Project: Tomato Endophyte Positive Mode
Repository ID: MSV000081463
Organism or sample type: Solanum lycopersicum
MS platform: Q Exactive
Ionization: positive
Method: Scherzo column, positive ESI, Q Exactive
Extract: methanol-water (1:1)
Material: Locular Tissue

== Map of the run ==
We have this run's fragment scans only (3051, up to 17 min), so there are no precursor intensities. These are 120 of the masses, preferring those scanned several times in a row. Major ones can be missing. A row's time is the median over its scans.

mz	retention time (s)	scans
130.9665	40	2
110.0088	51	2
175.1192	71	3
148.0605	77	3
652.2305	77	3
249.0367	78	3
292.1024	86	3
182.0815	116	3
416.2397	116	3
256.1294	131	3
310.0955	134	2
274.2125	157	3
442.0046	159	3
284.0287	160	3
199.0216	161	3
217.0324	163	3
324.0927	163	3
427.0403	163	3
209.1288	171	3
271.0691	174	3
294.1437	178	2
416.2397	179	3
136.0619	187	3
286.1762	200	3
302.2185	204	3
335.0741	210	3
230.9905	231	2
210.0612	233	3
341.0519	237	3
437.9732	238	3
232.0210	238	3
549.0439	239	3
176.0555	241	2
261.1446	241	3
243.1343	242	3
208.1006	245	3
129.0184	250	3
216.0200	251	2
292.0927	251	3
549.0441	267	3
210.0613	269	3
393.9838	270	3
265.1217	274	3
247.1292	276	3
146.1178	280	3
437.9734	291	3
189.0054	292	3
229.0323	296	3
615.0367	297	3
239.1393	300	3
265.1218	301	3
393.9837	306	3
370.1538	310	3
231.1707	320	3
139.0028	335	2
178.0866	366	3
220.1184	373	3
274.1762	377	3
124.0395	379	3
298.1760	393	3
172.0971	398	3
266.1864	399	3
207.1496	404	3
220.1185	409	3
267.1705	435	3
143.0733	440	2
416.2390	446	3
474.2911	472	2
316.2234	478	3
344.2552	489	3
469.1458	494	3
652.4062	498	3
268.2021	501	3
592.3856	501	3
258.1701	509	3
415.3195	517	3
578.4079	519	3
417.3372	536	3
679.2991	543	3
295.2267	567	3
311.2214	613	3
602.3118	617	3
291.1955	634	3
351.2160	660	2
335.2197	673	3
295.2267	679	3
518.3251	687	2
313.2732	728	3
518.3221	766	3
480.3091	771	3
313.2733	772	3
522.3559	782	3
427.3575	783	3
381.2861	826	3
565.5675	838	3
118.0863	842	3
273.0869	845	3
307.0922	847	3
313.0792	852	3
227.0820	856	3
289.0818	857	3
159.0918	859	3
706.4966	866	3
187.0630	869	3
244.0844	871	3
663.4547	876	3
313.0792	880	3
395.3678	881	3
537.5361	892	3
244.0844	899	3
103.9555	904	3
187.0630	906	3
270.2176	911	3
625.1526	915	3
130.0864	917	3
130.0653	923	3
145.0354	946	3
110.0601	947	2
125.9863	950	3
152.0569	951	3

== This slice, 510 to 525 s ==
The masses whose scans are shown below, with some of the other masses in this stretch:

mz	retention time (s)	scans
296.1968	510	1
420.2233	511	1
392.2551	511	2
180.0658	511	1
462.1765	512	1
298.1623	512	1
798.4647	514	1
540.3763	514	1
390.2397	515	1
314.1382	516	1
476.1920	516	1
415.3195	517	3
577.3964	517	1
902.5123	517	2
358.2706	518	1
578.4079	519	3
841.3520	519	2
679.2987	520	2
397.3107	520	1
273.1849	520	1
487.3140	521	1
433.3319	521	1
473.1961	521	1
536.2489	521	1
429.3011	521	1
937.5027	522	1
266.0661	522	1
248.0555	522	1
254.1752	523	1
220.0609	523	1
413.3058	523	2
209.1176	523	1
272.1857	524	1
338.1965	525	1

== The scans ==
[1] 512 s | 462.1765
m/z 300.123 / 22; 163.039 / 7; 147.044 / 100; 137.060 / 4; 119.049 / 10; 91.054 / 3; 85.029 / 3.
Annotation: Composition C23H28NO9+; not identified further. (p = 0.99). Class: Organooxygen compounds.
Fragment ions:
300.123 C17H18NO4+
163.039 C9H7O3+
147.044 C9H7O2+
137.060 C8H9O2+
119.049 C8H7O+

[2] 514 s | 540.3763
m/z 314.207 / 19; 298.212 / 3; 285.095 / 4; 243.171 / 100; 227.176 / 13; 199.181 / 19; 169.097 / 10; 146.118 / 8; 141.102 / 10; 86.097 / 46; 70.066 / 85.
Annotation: C27H50N5O6+; most likely C27H49N5O6 as [M+H]+. No structure assigned. (p = 0.98). Class: Polypeptides.
Fragment ions:
314.207 C15H28N3O4+
243.171 C12H23N2O3+
227.176 C12H23N2O2+
199.181 C11H23N2O+
169.097 C8H13N2O2+
146.118 C7H16NO2+
141.102 C7H13N2O+
86.097 C5H12N+
70.066 C4H8N+

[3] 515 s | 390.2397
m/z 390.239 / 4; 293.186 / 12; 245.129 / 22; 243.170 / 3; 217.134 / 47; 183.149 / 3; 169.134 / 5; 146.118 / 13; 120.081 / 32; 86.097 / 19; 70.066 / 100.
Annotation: C21H32N3O4+; most likely C21H31N3O4 as [M+H]+. No structure assigned. (p = 0.99). Class: Carboxylic acids and derivatives.
Fragment ions:
390.239 C21H32N3O4+ precursor
293.186 C16H25N2O3+
245.129 C14H17N2O2+
217.134 C13H17N2O+
169.134 C9H17N2O+
146.118 C7H16NO2+
120.081 C8H10N+
86.097 C5H12N+
70.066 C4H8N+
Possible structures for C21H31N3O4 [M+H]+ (probability):
COC(=O)C(CC(C)C)NC(=O)C(Cc1ccccc1)NC(=O)C1CCCN1 (in silico): 0.11
CCC(C)C(NC(=O)C(Cc1ccccc1)NC(=O)C1CCCN1)C(=O)OC (in silico): 0.06
other: 0.83

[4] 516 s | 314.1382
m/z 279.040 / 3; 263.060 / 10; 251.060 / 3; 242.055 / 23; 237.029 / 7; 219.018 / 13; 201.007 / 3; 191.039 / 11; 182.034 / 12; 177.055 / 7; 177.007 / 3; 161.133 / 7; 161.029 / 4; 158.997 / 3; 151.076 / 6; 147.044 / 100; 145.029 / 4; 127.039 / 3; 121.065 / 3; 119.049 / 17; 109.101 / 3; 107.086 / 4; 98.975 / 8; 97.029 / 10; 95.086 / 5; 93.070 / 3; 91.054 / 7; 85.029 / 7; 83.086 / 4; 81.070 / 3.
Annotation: Composition C18H20NO4+; not identified further. This scan alone may not settle the call. (p = 0.92).
Fragment ions:
177.055 C10H9O3+
161.133 C12H17+
151.076 C9H11O2+
147.044 C9H7O2+
119.049 C8H7O+
97.029 C5H5O2+
95.086 C7H11+
91.054 C7H7+
85.029 C4H5O2+
83.086 C6H11+

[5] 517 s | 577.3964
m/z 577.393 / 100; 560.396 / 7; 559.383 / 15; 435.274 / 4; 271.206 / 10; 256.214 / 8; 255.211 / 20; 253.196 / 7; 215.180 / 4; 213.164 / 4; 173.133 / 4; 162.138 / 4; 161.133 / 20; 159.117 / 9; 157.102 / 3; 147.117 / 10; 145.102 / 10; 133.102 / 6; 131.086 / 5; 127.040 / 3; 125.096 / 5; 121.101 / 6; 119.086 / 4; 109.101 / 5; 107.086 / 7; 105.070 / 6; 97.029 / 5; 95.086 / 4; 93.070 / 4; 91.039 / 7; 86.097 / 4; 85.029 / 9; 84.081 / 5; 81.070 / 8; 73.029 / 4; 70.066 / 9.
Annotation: C33H54NO7+; most likely C33H53NO7 as [M+H]+. No structure assigned. The selected precursor is its M+1 isotope peak. (p = 0.74)

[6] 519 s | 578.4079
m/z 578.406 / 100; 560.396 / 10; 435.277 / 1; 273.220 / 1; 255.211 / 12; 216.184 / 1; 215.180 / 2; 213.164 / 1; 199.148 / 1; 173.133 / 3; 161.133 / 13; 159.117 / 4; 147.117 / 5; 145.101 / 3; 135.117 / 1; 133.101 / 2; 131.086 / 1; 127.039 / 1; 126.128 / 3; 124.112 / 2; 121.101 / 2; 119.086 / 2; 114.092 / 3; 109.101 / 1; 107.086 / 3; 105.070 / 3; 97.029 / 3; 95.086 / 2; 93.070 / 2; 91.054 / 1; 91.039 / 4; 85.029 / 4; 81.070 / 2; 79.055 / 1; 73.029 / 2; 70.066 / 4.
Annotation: Tentatively CC1CCC2(NC1)OC1CC3C4CCC5CC(OC6OC(CO)C(O)C(O)C6O)CCC5(C)C4CCC3(C)C1C2C or a related isomer (C33H55NO7, [M+H]+). (p = 0.62). Class: Steroids and steroid derivatives. This scan alone may not settle the call.
Fragment ions:
578.406 C33H56NO7+ precursor
560.396 C33H54NO6+
255.211 C19H27+
215.180 C16H23+
213.164 C16H21+
199.148 C15H19+
173.133 C13H17+
161.133 C12H17+
159.117 C12H15+
147.117 C11H15+
145.101 C11H13+
135.117 C10H15+
133.101 C10H13+
131.086 C10H11+
127.039 C6H7O3+
126.128 C8H16N+
124.112 C8H14N+
121.101 C9H13+
119.086 C9H11+
114.092 C6H12NO+
109.101 C8H13+
107.086 C8H11+
105.070 C8H9+
97.029 C5H5O2+
95.086 C7H11+
93.070 C7H9+
91.054 C7H7+
91.039 C3H7O3+
85.029 C4H5O2+
81.070 C6H9+
79.055 C6H7+
73.029 C3H5O2+
70.066 C4H8N+

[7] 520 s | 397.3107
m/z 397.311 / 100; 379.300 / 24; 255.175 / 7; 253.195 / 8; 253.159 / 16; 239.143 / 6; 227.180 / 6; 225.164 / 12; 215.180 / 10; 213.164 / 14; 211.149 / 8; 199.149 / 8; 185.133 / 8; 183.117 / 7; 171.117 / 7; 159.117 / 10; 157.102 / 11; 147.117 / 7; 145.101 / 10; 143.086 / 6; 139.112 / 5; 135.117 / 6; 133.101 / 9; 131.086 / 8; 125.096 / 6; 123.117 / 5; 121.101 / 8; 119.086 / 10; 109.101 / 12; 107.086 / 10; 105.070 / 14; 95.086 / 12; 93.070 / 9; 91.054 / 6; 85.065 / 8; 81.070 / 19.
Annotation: Composition C27H41O2+; not identified further. (p = 1.00).
Fragment ions:
397.311 C27H41O2+ precursor
379.300 C27H39O+
255.175 C18H23O+
253.195 C19H25+
253.159 C18H21O+
239.143 C17H19O+
227.180 C17H23+
225.164 C17H21+
215.180 C16H23+
213.164 C16H21+
211.149 C16H19+
199.149 C15H19+
185.133 C14H17+
183.117 C14H15+
171.117 C13H15+
159.117 C12H15+
157.102 C12H13+
147.117 C11H15+
145.101 C11H13+
143.086 C11H11+
139.112 C9H15O+
135.117 C10H15+
133.101 C10H13+
131.086 C10H11+
125.096 C8H13O+
123.117 C9H15+
121.101 C9H13+
119.086 C9H11+
109.101 C8H13+
107.086 C8H11+
105.070 C8H9+
95.086 C7H11+
93.070 C7H9+
91.054 C7H7+
85.065 C5H9O+
81.070 C6H9+

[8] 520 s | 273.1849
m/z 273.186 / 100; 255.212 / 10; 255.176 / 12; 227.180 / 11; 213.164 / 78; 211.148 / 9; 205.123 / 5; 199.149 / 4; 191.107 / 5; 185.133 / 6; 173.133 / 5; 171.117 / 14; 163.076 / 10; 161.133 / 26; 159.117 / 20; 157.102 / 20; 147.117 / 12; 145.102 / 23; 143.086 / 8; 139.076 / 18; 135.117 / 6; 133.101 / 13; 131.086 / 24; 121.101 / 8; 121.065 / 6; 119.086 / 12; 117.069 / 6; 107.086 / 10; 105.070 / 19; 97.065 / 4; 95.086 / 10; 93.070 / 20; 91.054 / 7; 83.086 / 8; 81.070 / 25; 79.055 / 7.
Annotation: Composition C18H25O2+; not identified further. (p = 1.00).
Fragment ions:
273.186 C18H25O2+ precursor
227.180 C17H23+
213.164 C16H21+
211.148 C16H19+
205.123 C13H17O2+
199.149 C15H19+
191.107 C12H15O2+
185.133 C14H17+
173.133 C13H17+
171.117 C13H15+
163.076 C10H11O2+
161.133 C12H17+
159.117 C12H15+
157.102 C12H13+
147.117 C11H15+
145.102 C11H13+
143.086 C11H11+
139.076 C8H11O2+
135.117 C10H15+
133.101 C10H13+
131.086 C10H11+
121.101 C9H13+
121.065 C8H9O+
119.086 C9H11+
117.069 C9H9+
107.086 C8H11+
105.070 C8H9+
97.065 C6H9O+
95.086 C7H11+
93.070 C7H9+
91.054 C7H7+
83.086 C6H11+
81.070 C6H9+
79.055 C6H7+

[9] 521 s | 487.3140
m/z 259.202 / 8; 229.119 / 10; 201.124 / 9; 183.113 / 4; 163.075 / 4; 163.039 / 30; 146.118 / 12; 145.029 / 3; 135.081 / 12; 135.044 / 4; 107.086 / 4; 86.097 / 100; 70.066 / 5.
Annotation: Composition C23H43N4O7+; not identified further. (p = 0.99). Class: Polypeptides.
Fragment ions:
259.202 C13H27N2O3+
229.119 C10H17N2O4+
201.124 C9H17N2O3+
183.113 C9H15N2O2+
163.039 C9H7O3+
146.118 C7H16NO2+
135.081 C9H11O+
135.044 C8H7O2+
86.097 C5H12N+
70.066 C4H8N+

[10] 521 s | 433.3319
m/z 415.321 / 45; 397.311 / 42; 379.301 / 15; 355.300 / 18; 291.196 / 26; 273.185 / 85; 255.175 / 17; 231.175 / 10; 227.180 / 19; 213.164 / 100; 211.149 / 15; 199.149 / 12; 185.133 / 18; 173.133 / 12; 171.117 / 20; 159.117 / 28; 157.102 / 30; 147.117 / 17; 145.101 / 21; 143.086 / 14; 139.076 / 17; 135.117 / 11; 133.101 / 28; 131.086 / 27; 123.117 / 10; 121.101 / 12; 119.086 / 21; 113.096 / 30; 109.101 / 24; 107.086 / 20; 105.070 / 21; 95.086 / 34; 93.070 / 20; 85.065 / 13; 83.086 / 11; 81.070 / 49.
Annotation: Composition C27H45O4+; not identified further. (p = 0.99).
Fragment ions:
415.321 C27H43O3+
397.311 C27H41O2+
379.301 C27H39O+
355.300 C25H39O+
291.196 C18H27O3+
273.185 C18H25O2+
231.175 C16H23O+
227.180 C17H23+
213.164 C16H21+
211.149 C16H19+
199.149 C15H19+
185.133 C14H17+
173.133 C13H17+
171.117 C13H15+
159.117 C12H15+
157.102 C12H13+
147.117 C11H15+
145.101 C11H13+
143.086 C11H11+
139.076 C8H11O2+
135.117 C10H15+
133.101 C10H13+
131.086 C10H11+
123.117 C9H15+
121.101 C9H13+
119.086 C9H11+
113.096 C7H13O+
109.101 C8H13+
107.086 C8H11+
105.070 C8H9+
95.086 C7H11+
93.070 C7H9+
85.065 C5H9O+
83.086 C6H11+
81.070 C6H9+

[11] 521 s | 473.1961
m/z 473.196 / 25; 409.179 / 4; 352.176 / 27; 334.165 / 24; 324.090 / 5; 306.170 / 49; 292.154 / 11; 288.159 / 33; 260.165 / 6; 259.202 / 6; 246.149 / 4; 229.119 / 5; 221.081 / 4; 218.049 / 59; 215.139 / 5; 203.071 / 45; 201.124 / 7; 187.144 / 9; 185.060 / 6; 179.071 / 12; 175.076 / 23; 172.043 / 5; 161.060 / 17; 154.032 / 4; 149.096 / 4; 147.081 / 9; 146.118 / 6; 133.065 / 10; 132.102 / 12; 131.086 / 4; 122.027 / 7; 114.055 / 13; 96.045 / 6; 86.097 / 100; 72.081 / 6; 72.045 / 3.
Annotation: Tentative formulas, best first: C21H33N2O8S+ 0.59. If C21H33N2O8S+: assigned product ions: 409.179 C20H29N2O5S+, 352.176 C18H26NO6+, 334.165 C18H24NO5+, 324.090 C15H18NO5S+, 306.170 C17H24NO4+, 292.154 C16H22NO4+, 288.159 C17H22NO3+, 260.165 C16H22NO2+, 259.202 C13H27N2O3+, 229.119 C10H17N2O4+, 218.049 C8H12NO4S+, 215.139 C10H19N2O3+, 203.071 C12H11O3+, 201.124 C9H17N2O3+, 187.144 C9H19N2O2+, 179.071 C10H11O3+, 175.076 C11H11O2+, 172.043 C7H10NO2S+, 161.060 C10H9O2+, 147.081 C10H11O+, 146.118 C7H16NO2+, 133.065 C9H9O+, 132.102 C6H14NO2+, 131.086 C10H11+, 122.027 C3H8NO2S+, 114.055 C5H8NO2+, 96.045 C5H6NO+, 86.097 C5H12N+, 72.081 C4H10N+.

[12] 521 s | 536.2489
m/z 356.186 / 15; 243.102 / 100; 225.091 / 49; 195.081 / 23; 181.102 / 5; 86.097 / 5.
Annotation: C27H38NO10+; most likely C27H37NO10 as [M+H]+. No structure assigned. (p = 0.85).
Fragment ions:
356.186 C21H26NO4+
243.102 C15H15O3+
225.091 C15H13O2+
195.081 C14H11O+
181.102 C14H13+
86.097 C5H12N+

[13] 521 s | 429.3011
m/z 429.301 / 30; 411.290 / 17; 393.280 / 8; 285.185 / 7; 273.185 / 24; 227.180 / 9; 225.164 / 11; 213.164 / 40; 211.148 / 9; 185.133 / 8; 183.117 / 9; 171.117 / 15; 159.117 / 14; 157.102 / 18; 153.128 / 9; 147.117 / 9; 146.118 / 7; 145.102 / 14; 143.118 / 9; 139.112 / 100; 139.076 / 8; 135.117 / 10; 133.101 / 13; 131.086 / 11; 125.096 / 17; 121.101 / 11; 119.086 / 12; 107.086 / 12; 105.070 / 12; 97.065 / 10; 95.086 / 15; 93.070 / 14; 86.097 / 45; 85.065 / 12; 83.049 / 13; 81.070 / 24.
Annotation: Losses from the precursor: H2O to 411.290. Small ions: 171.117 C13H15+, 159.117 C12H15+, 157.102 C12H13+, 153.128 C10H17O+, 147.117 C11H15+, 146.118 C7H16NO2+, 145.102 C11H13+, 143.118 C7H15N2O+, 139.112 C9H15O+, 139.076 C8H11O2+, 135.117 C10H15+, 133.101 C10H13+, 131.086 C10H11+, 125.096 C8H13O+, 121.101 C9H13+, 119.086 C9H11+, 107.086 C8H11+, 105.070 C8H9+, 97.065 C6H9O+, 95.086 C7H11+, 93.070 C7H9+, 86.097 C5H12N+, 85.065 C5H9O+, 83.049 C5H7O+, 81.070 C6H9+. Commonly read as 86.097 (leucine or isoleucine immonium), though other structures fit.

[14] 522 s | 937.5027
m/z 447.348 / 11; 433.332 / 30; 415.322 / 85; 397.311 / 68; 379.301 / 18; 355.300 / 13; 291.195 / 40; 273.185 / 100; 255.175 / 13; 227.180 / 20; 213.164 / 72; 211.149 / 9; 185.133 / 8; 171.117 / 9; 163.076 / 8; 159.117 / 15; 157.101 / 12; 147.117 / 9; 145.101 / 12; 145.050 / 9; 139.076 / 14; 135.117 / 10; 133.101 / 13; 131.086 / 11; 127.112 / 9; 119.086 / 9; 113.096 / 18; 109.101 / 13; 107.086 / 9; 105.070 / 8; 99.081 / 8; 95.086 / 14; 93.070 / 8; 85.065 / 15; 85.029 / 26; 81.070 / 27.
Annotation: Small ions: 171.117 C13H15+, 159.117 C12H15+, 157.101 C12H13+, 147.117 C11H15+, 145.101 C11H13+, 145.050 C6H9O4+, 135.117 C10H15+, 133.101 C10H13+, 131.086 C10H11+, 127.112 C8H15O+, 119.086 C9H11+, 113.096 C7H13O+, 109.101 C8H13+, 107.086 C8H11+, 105.070 C8H9+, 99.081 C6H11O+, 95.086 C7H11+, 93.070 C7H9+, 85.065 C5H9O+, 85.029 C4H5O2+, 81.070 C6H9+.

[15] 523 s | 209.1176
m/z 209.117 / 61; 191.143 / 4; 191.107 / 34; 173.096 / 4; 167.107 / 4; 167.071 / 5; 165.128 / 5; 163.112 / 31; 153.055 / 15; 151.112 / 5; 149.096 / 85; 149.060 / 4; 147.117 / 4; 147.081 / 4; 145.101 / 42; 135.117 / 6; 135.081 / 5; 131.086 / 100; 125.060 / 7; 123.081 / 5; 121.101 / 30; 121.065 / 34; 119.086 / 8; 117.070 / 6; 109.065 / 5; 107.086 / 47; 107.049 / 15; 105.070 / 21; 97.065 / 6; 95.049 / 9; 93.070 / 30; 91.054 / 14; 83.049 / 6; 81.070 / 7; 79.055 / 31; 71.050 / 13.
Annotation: Tentatively 12-hydroxyjasmonic acid, O=C(O)CC1CCC(=O)C1CC=CCCO or a related isomer (C12H18O4, [M+H-H2O]+). (p = 0.65).
Fragment ions:
209.117 C12H17O3+ precursor
191.107 C12H15O2+
167.107 C10H15O2+
167.071 C9H11O3+
165.128 C11H17O+
163.112 C11H15O+
153.055 C8H9O3+
151.112 C10H15O+
149.096 C10H13O+
149.060 C9H9O2+
147.117 C11H15+
147.081 C10H11O+
145.101 C11H13+
135.117 C10H15+
135.081 C9H11O+
131.086 C10H11+
125.060 C7H9O2+
123.081 C8H11O+
121.101 C9H13+
121.065 C8H9O+
119.086 C9H11+
117.070 C9H9+
109.065 C7H9O+
107.086 C8H11+
107.049 C7H7O+
105.070 C8H9+
97.065 C6H9O+
95.049 C6H7O+
93.070 C7H9+
91.054 C7H7+
83.049 C5H7O+
81.070 C6H9+
79.055 C6H7+
71.050 C4H7O+
Possible structures for C12H18O4 [M+H-H2O]+ (probability):
12-hydroxyjasmonic acid, O=C(O)CC1CCC(=O)C1CC=CCCO: 0.23
4'-hydroxyjasmonic acid, CC(O)C=CCC1C(=O)CCC1CC(=O)O: 0.06
other: 0.71

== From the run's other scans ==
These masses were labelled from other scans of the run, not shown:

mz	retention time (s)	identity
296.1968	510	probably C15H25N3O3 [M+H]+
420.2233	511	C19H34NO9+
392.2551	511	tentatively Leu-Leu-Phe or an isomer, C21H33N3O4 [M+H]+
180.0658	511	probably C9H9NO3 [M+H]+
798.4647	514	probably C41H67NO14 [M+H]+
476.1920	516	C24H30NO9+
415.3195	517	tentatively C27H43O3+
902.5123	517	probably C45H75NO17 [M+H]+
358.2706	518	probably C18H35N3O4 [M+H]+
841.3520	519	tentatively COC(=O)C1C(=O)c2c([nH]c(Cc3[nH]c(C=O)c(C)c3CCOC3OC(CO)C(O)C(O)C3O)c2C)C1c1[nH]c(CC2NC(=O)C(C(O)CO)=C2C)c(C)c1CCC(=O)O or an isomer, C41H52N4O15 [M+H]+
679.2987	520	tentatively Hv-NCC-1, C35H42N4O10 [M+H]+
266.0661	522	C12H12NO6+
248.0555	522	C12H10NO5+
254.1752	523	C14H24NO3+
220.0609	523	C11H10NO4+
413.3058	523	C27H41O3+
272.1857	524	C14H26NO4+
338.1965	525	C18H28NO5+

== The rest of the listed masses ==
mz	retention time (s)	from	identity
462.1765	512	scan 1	C23H28NO9+
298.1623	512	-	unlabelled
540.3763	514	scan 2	probably C27H49N5O6 [M+H]+
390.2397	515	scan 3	probably C21H31N3O4 [M+H]+
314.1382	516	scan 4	probably C18H20NO4+
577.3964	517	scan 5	perhaps an isotope peak of C33H54NO7+
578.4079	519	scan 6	tentatively CC1CCC2(NC1)OC1CC3C4CCC5CC(OC6OC(CO)C(O)C(O)C6O)CCC5(C)C4CCC3(C)C1C2C or an isomer, C33H55NO7 [M+H]+
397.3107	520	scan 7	C27H41O2+
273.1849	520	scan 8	C18H25O2+
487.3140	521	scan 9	C23H43N4O7+
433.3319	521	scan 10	C27H45O4+
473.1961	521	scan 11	unlabelled
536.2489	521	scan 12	probably C27H37NO10 [M+H]+
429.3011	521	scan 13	unlabelled
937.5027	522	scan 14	unlabelled
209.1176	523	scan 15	tentatively 12-hydroxyjasmonic acid or an isomer, C12H18O4 [M+H-H2O]+